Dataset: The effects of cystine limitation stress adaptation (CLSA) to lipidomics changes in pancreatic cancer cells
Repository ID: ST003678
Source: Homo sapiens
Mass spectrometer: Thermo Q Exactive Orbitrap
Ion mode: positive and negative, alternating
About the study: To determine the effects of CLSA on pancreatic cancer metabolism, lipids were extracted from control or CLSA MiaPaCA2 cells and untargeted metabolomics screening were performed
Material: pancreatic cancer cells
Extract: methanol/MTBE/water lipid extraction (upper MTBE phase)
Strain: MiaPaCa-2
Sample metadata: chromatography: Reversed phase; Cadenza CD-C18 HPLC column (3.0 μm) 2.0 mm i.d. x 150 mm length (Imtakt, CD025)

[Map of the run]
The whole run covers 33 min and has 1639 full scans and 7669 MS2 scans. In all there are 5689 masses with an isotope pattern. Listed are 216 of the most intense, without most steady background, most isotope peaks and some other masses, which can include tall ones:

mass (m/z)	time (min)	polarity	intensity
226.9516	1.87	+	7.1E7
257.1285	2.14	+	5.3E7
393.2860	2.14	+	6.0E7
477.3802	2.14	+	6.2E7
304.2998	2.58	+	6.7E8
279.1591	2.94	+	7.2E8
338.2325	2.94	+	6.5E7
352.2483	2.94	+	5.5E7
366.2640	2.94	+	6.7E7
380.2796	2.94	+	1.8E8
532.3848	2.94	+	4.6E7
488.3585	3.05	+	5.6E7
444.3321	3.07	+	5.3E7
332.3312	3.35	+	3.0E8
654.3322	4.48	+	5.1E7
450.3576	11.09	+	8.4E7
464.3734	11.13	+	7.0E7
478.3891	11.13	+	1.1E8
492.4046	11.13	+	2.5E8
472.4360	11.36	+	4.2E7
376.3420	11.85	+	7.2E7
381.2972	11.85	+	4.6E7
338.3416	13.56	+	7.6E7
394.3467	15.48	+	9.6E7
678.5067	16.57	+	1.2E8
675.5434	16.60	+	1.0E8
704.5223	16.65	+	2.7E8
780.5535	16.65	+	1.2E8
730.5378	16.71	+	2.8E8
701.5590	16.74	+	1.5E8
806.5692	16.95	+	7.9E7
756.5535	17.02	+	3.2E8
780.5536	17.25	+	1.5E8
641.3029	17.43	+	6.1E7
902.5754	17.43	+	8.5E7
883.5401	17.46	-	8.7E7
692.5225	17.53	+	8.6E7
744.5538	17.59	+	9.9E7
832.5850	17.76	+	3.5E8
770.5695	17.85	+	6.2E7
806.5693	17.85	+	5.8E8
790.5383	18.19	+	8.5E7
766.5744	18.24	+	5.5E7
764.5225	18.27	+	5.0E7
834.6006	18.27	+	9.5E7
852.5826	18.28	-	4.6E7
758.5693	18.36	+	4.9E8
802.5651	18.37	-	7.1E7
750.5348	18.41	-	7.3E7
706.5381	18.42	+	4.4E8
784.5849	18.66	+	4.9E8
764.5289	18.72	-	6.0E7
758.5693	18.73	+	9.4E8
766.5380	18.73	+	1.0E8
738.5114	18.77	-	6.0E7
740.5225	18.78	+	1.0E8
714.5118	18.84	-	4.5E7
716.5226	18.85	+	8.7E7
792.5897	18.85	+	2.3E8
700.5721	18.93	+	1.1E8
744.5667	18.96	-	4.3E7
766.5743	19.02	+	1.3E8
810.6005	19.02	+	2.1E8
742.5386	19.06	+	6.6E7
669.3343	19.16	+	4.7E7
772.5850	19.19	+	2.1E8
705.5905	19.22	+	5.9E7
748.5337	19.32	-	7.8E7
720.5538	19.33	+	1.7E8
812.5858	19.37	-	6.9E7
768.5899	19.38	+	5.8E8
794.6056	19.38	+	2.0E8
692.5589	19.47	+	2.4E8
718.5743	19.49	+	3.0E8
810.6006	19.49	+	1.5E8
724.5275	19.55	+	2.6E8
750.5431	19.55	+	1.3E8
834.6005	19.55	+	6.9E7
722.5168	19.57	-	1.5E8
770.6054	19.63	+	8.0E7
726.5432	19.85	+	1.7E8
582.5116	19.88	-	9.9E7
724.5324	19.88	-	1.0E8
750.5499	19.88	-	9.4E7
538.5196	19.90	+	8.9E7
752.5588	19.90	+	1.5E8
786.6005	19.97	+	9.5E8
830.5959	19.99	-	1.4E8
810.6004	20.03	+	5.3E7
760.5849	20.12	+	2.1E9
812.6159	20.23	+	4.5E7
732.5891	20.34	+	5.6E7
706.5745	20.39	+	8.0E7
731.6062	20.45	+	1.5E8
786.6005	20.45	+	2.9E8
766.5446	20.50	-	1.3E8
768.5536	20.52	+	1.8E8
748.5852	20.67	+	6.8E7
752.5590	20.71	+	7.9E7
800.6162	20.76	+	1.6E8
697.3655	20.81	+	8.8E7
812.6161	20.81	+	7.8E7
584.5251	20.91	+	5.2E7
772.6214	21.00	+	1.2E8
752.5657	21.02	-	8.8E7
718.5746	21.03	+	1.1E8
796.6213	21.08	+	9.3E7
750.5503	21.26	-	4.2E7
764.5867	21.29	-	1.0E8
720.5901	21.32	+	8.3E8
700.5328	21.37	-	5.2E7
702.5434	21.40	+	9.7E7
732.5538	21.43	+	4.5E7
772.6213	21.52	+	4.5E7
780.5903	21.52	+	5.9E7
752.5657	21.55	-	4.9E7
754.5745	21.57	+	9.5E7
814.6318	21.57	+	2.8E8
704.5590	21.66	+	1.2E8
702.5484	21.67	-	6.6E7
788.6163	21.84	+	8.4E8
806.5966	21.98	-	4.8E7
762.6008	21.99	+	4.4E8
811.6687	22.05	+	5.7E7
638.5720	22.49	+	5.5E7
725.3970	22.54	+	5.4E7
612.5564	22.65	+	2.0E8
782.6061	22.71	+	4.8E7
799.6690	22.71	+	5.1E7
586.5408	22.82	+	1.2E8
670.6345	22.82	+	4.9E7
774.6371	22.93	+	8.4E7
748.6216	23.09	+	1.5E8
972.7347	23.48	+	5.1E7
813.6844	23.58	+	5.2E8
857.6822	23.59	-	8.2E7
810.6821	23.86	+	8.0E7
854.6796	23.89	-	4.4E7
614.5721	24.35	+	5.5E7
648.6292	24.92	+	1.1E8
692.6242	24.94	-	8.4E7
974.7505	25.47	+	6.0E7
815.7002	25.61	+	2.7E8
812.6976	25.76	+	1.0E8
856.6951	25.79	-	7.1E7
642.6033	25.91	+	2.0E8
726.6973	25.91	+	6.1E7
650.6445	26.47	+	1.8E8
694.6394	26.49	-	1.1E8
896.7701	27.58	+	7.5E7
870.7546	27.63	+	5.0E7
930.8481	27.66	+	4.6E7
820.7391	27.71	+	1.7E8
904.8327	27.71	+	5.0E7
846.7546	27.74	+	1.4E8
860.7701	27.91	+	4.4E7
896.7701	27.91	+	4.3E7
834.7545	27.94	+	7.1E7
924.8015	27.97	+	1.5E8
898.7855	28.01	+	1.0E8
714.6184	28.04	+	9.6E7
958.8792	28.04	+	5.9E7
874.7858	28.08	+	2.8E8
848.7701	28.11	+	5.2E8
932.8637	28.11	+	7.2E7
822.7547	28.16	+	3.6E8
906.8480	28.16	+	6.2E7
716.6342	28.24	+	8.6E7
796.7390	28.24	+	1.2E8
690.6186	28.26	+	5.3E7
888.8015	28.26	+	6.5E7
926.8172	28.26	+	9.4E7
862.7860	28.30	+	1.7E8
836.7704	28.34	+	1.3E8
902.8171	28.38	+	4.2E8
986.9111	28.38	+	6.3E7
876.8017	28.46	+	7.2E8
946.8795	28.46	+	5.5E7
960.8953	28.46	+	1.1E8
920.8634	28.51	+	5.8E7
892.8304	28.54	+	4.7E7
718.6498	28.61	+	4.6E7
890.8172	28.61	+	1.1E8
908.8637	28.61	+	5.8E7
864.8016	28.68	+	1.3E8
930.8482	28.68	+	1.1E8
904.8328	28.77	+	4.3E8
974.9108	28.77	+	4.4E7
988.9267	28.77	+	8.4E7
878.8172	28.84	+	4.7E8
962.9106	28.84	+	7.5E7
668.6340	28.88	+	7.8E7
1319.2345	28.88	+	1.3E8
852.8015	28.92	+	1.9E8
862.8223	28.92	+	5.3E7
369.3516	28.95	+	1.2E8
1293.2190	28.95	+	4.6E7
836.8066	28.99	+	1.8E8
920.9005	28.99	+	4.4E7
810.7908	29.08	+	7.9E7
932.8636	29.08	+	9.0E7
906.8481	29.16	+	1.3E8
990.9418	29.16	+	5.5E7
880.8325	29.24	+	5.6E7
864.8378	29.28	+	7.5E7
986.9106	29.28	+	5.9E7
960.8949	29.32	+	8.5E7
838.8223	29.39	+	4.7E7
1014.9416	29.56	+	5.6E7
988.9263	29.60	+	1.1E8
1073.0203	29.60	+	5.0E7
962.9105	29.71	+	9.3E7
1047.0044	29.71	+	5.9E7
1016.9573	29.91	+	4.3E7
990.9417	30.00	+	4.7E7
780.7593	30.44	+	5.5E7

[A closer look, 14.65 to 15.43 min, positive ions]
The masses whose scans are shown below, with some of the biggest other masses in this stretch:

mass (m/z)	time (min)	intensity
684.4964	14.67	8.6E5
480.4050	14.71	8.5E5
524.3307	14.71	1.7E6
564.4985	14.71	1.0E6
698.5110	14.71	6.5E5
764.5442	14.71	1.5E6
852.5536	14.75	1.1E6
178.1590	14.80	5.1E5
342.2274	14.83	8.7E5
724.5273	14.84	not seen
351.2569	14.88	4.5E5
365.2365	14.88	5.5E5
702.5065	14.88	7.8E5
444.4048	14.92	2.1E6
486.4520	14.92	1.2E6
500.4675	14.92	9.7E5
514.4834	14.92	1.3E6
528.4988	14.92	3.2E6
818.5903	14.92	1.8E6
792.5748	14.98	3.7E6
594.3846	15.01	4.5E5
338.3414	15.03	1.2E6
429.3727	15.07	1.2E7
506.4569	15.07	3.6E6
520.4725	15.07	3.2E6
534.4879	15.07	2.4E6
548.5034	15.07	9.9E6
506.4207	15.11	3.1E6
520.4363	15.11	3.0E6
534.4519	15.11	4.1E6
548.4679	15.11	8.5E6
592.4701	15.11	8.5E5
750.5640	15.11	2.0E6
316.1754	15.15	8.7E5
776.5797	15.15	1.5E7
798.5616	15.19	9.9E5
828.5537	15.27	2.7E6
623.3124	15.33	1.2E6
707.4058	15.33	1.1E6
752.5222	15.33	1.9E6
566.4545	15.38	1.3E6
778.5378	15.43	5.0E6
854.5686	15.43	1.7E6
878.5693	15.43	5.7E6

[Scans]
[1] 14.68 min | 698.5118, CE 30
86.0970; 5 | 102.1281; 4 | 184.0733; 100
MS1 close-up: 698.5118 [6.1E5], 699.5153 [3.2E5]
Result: Tentative composition C39H73NO7P+. (p = 0.88). Likely class: Glycerophospholipids.
Annotated peaks:
  86.0970: C5H12N+
  184.0733: C5H15NO4P+

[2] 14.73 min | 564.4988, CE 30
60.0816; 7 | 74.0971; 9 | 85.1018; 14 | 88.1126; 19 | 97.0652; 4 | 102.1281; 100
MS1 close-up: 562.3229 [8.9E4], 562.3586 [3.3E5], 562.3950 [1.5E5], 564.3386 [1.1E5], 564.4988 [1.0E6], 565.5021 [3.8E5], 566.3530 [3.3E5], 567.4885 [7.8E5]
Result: Formula only (level 4): ion C35H66NO4+; adduct uncertain.
Annotated peaks:
  85.1018: C6H13+

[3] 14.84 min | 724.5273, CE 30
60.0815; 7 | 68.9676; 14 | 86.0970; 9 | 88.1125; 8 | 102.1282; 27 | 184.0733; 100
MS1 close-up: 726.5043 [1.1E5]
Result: Ion formula C41H75NO7P+; adduct and structure open. (p = 0.92). Likely class: Glycerophospholipids.
Annotated peaks:
  60.0815: C3H10N+
  86.0970: C5H12N+
  88.1125: C5H14N+
  102.1282: C6H16N+
  184.0733: C5H15NO4P+

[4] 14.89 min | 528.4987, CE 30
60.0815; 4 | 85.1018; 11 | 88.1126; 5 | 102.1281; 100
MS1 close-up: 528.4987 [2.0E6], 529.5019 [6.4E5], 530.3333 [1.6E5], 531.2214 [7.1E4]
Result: Tentative composition C32H66NO4+. (p = 0.66).
Annotated peaks:
  85.1018: C6H13+

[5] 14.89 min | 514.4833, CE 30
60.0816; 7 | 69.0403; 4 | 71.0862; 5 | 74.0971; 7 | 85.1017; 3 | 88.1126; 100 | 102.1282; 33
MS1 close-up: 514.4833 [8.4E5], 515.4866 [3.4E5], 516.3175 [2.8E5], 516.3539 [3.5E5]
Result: Tentative composition C31H64NO4+. The call may need more than this one scan. (p = 0.69).
Annotated peaks:
  71.0862: C5H11+

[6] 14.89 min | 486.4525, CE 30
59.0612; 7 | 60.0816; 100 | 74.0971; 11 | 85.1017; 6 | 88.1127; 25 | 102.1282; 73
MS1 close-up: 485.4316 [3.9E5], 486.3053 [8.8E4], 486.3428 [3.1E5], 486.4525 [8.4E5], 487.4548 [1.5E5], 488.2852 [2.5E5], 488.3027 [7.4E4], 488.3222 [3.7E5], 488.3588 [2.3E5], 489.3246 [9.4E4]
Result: Level 4: C29H60NO4+.
Annotated peaks:
  60.0816: C3H10N+
  74.0971: C4H12N+
  85.1017: C6H13+
  88.1127: C5H14N+
  102.1282: C6H16N+

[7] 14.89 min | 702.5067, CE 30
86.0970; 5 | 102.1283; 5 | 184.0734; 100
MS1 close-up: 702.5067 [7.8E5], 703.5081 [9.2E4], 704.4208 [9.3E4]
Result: Lipid: PC 30:2 (C38H72NO8P, [M+H]+). Only the total of carbons and double bonds is known.
Annotated peaks:
  86.0970: C5H12N+
  102.1283: C6H16N+
  184.0734: C5H15NO4P+

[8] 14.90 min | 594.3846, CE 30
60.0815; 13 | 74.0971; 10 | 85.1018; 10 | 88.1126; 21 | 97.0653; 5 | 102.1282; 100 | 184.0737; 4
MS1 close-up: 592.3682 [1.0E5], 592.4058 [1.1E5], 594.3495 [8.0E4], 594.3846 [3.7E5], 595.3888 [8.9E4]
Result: Low-mass fragments fit 102.1282 C6H16N+, 88.1126 C5H14N+, 85.1018 C6H13+, 74.0971 C4H12N+, 60.0815 C3H10N+. No formula scored well. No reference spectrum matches.

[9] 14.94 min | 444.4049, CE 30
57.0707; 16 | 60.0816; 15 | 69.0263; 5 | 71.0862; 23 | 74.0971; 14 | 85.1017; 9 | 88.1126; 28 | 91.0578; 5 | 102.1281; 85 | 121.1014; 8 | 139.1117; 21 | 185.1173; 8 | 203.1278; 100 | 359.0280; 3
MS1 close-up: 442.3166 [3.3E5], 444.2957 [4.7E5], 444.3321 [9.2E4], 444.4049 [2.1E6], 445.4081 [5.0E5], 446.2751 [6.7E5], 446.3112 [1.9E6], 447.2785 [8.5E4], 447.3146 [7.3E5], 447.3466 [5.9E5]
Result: Ion formula C26H54NO4+; adduct and structure open. (p = 0.99). Likely class: Fatty Acyls.
Annotated peaks:
  57.0707: C4H9+
  71.0862: C5H11+
  85.1017: C6H13+
  121.1014: C9H13+
  139.1117: C9H15O+
  185.1173: C10H17O3+
  203.1278: C10H19O4+

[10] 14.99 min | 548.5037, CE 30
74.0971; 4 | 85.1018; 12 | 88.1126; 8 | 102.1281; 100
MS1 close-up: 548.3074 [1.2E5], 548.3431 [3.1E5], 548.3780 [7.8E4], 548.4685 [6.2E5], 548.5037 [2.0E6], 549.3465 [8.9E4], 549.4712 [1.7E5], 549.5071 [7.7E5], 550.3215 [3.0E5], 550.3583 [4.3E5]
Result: Level 4: C35H65NO3 | [M+H]+.
Annotated peaks:
  74.0971: C4H12N+
  85.1018: C6H13+
  88.1126: C5H14N+
  102.1281: C6H16N+

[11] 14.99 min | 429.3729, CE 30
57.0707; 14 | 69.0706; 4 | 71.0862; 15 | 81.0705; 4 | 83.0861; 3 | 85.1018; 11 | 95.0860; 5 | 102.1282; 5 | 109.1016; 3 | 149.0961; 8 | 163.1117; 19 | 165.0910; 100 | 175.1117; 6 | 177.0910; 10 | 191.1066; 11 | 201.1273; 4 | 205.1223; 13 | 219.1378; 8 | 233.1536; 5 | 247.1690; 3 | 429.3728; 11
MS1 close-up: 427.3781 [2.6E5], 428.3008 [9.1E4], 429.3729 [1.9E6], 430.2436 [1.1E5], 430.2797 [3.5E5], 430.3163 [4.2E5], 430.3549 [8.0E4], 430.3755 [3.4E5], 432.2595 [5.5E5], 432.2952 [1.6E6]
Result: Ion formula C29H49O2+; adduct and structure open. (p = 0.99).
Annotated peaks:
  57.0707: C4H9+
  71.0862: C5H11+
  81.0705: C6H9+
  85.1018: C6H13+
  95.0860: C7H11+
  149.0961: C10H13O+
  163.1117: C11H15O+
  165.0910: C10H13O2+
  175.1117: C12H15O+
  177.0910: C11H13O2+
  191.1066: C12H15O2+
  205.1223: C13H17O2+
  219.1378: C14H19O2+
  233.1536: C15H21O2+ loss of C14H28
  429.3728: precursor

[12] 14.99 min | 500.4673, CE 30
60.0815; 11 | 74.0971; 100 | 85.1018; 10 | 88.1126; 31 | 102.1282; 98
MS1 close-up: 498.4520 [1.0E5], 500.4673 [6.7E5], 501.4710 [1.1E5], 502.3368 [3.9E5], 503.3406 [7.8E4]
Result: Level 4: C30H62NO4+.
Annotated peaks:
  60.0815: C3H10N+
  74.0971: C4H12N+
  85.1018: C6H13+
  88.1126: C5H14N+
  102.1282: C6H16N+

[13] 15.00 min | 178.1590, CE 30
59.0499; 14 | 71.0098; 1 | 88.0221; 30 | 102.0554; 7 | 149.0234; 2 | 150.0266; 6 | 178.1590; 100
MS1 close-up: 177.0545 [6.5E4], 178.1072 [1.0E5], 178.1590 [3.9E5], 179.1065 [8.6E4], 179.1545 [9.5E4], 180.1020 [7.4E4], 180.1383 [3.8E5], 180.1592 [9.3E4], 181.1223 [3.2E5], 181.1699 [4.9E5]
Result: Tentative composition C12H20N+. The call may need more than this one scan.

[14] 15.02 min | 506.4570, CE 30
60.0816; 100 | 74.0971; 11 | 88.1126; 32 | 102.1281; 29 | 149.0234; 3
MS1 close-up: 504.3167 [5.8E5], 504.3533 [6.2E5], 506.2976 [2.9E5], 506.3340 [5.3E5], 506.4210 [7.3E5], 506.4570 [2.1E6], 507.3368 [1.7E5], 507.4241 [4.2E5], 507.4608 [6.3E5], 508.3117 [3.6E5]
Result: Tentative composition C32H60NO3+. (p = 0.73).
Annotated peaks:
  60.0816: C3H10N+
  74.0971: C4H12N+
  88.1126: C5H14N+
  102.1281: C6H16N+

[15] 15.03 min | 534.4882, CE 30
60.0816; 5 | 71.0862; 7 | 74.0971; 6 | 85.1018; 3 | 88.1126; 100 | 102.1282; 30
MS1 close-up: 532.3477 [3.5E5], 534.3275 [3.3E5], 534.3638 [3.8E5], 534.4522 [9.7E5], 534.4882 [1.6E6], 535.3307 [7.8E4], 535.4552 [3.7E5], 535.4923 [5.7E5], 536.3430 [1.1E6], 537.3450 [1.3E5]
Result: Ranked ion formulas (unconfirmed): C34H64NO3+ 0.94. If right, neutral C34H63NO3, [M+H]+. Under C34H64NO3+: fragments: 102.1282 C6H16N+, 88.1126 C5H14N+, 74.0971 C4H12N+, 71.0862 C5H11+, 60.0816 C3H10N+. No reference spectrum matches. The spectrum may be mixed.

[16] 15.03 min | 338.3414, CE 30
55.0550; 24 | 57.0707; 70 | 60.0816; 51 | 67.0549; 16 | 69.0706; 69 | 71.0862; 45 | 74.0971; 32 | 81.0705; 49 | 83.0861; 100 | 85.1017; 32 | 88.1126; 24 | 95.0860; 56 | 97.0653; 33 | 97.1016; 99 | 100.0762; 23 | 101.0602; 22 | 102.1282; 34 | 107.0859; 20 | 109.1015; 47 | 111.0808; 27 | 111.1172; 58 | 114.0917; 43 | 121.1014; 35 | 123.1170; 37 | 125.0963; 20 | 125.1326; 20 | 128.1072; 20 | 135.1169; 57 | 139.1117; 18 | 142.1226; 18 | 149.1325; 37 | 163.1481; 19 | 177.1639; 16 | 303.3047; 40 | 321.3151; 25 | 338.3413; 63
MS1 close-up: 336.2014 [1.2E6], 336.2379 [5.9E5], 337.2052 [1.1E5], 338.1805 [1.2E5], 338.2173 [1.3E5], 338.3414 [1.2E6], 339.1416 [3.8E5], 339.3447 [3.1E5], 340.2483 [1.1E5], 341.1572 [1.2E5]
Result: C22H44NO+; most likely C22H43NO as [M+H]+. No structure assigned. (p = 0.93). Likely class: Fatty Acyls.
Annotated peaks:
  55.0550: C4H7+
  57.0707: C4H9+
  60.0816: C3H10N+
  67.0549: C5H7+
  69.0706: C5H9+
  71.0862: C5H11+
  74.0971: C4H12N+
  81.0705: C6H9+
  83.0861: C6H11+
  85.1017: C6H13+
  88.1126: C5H14N+
  95.0860: C7H11+
  97.0653: C6H9O+
  97.1016: C7H13+
  100.0762: C5H10NO+
  102.1282: C6H16N+
  107.0859: C8H11+
  109.1015: C8H13+
  111.0808: C7H11O+
  111.1172: C8H15+
  114.0917: C6H12NO+
  121.1014: C9H13+
  123.1170: C9H15+
  125.0963: C8H13O+
  125.1326: C9H17+
  128.1072: C7H14NO+
  135.1169: C10H15+
  139.1117: C9H15O+ loss of C13H29N
  142.1226: C8H16NO+ loss of C14H28
  149.1325: C11H17+
  163.1481: C12H19+
  177.1639: C13H21+
  303.3047: C22H39+ loss of H2O + NH3
  321.3151: C22H41O+ loss of NH3
  338.3413: precursor

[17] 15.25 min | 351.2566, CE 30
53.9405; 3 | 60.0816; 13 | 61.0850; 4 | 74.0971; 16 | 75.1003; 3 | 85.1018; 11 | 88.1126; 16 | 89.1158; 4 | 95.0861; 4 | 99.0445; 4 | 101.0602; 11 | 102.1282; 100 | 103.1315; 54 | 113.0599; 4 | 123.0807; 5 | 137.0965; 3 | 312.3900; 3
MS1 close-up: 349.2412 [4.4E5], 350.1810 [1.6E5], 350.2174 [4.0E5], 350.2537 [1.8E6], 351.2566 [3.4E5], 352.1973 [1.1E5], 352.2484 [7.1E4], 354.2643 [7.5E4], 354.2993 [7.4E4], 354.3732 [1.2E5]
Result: Low-mass fragments fit 123.0807 C8H11O+, 102.1282 C6H16N+, 101.0602 C5H9O2+, 88.1126 C5H14N+, 85.1018 C6H13+, 74.0971 C4H12N+, 60.0816 C3H10N+. No formula scored well. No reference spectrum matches.

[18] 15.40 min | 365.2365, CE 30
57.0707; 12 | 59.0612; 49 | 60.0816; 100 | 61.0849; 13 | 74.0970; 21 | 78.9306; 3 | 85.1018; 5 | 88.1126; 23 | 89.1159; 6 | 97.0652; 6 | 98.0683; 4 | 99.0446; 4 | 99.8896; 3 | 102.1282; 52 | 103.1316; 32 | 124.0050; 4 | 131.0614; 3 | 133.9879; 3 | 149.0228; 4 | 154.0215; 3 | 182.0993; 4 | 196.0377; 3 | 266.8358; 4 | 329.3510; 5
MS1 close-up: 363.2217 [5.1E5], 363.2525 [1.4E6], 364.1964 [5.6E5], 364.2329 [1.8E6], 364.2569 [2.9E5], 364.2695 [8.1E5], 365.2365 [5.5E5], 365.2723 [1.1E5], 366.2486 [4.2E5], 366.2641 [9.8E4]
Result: Low-mass fragments fit 102.1282 C6H16N+, 97.0652 C6H9O+, 88.1126 C5H14N+, 85.1018 C6H13+, 74.0970 C4H12N+, 60.0816 C3H10N+, 59.0612 C2H7N2+, 57.0707 C4H9+. No formula scored well. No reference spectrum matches.

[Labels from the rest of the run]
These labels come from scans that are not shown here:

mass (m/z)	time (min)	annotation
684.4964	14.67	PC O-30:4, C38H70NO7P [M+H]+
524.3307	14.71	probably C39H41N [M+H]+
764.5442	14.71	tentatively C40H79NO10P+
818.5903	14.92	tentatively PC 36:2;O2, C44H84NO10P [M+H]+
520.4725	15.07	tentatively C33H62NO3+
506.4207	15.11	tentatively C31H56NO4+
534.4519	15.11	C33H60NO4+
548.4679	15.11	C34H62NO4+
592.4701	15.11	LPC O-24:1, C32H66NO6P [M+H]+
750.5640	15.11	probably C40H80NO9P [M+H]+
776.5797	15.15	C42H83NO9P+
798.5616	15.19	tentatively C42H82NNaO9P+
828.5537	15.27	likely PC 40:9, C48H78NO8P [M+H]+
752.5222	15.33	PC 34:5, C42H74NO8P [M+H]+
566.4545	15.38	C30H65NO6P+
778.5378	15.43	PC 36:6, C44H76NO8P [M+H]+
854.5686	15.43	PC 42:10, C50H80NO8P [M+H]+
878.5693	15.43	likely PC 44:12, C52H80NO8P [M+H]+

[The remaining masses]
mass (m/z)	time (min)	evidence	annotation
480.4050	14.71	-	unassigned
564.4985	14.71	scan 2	C35H66NO4+
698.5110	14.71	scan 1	tentatively C39H73NO7P+
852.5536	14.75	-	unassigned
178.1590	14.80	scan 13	tentatively C12H20N+
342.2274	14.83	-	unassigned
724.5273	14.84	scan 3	C41H75NO7P+ (not in the survey scan, so doubtful)
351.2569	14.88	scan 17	unassigned
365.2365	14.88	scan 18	unassigned
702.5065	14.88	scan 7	PC 30:2, C38H72NO8P [M+H]+
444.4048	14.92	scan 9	C26H54NO4+
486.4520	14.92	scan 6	C29H60NO4+
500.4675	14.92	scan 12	C30H62NO4+
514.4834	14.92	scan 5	tentatively C31H64NO4+
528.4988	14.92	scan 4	tentatively C32H66NO4+
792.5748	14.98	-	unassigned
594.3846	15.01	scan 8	unassigned
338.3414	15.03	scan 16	probably C22H43NO [M+H]+
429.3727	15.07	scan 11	C29H49O2+
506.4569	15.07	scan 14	tentatively C32H60NO3+
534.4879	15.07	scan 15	unassigned
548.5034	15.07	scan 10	probably C35H65NO3 [M+H]+
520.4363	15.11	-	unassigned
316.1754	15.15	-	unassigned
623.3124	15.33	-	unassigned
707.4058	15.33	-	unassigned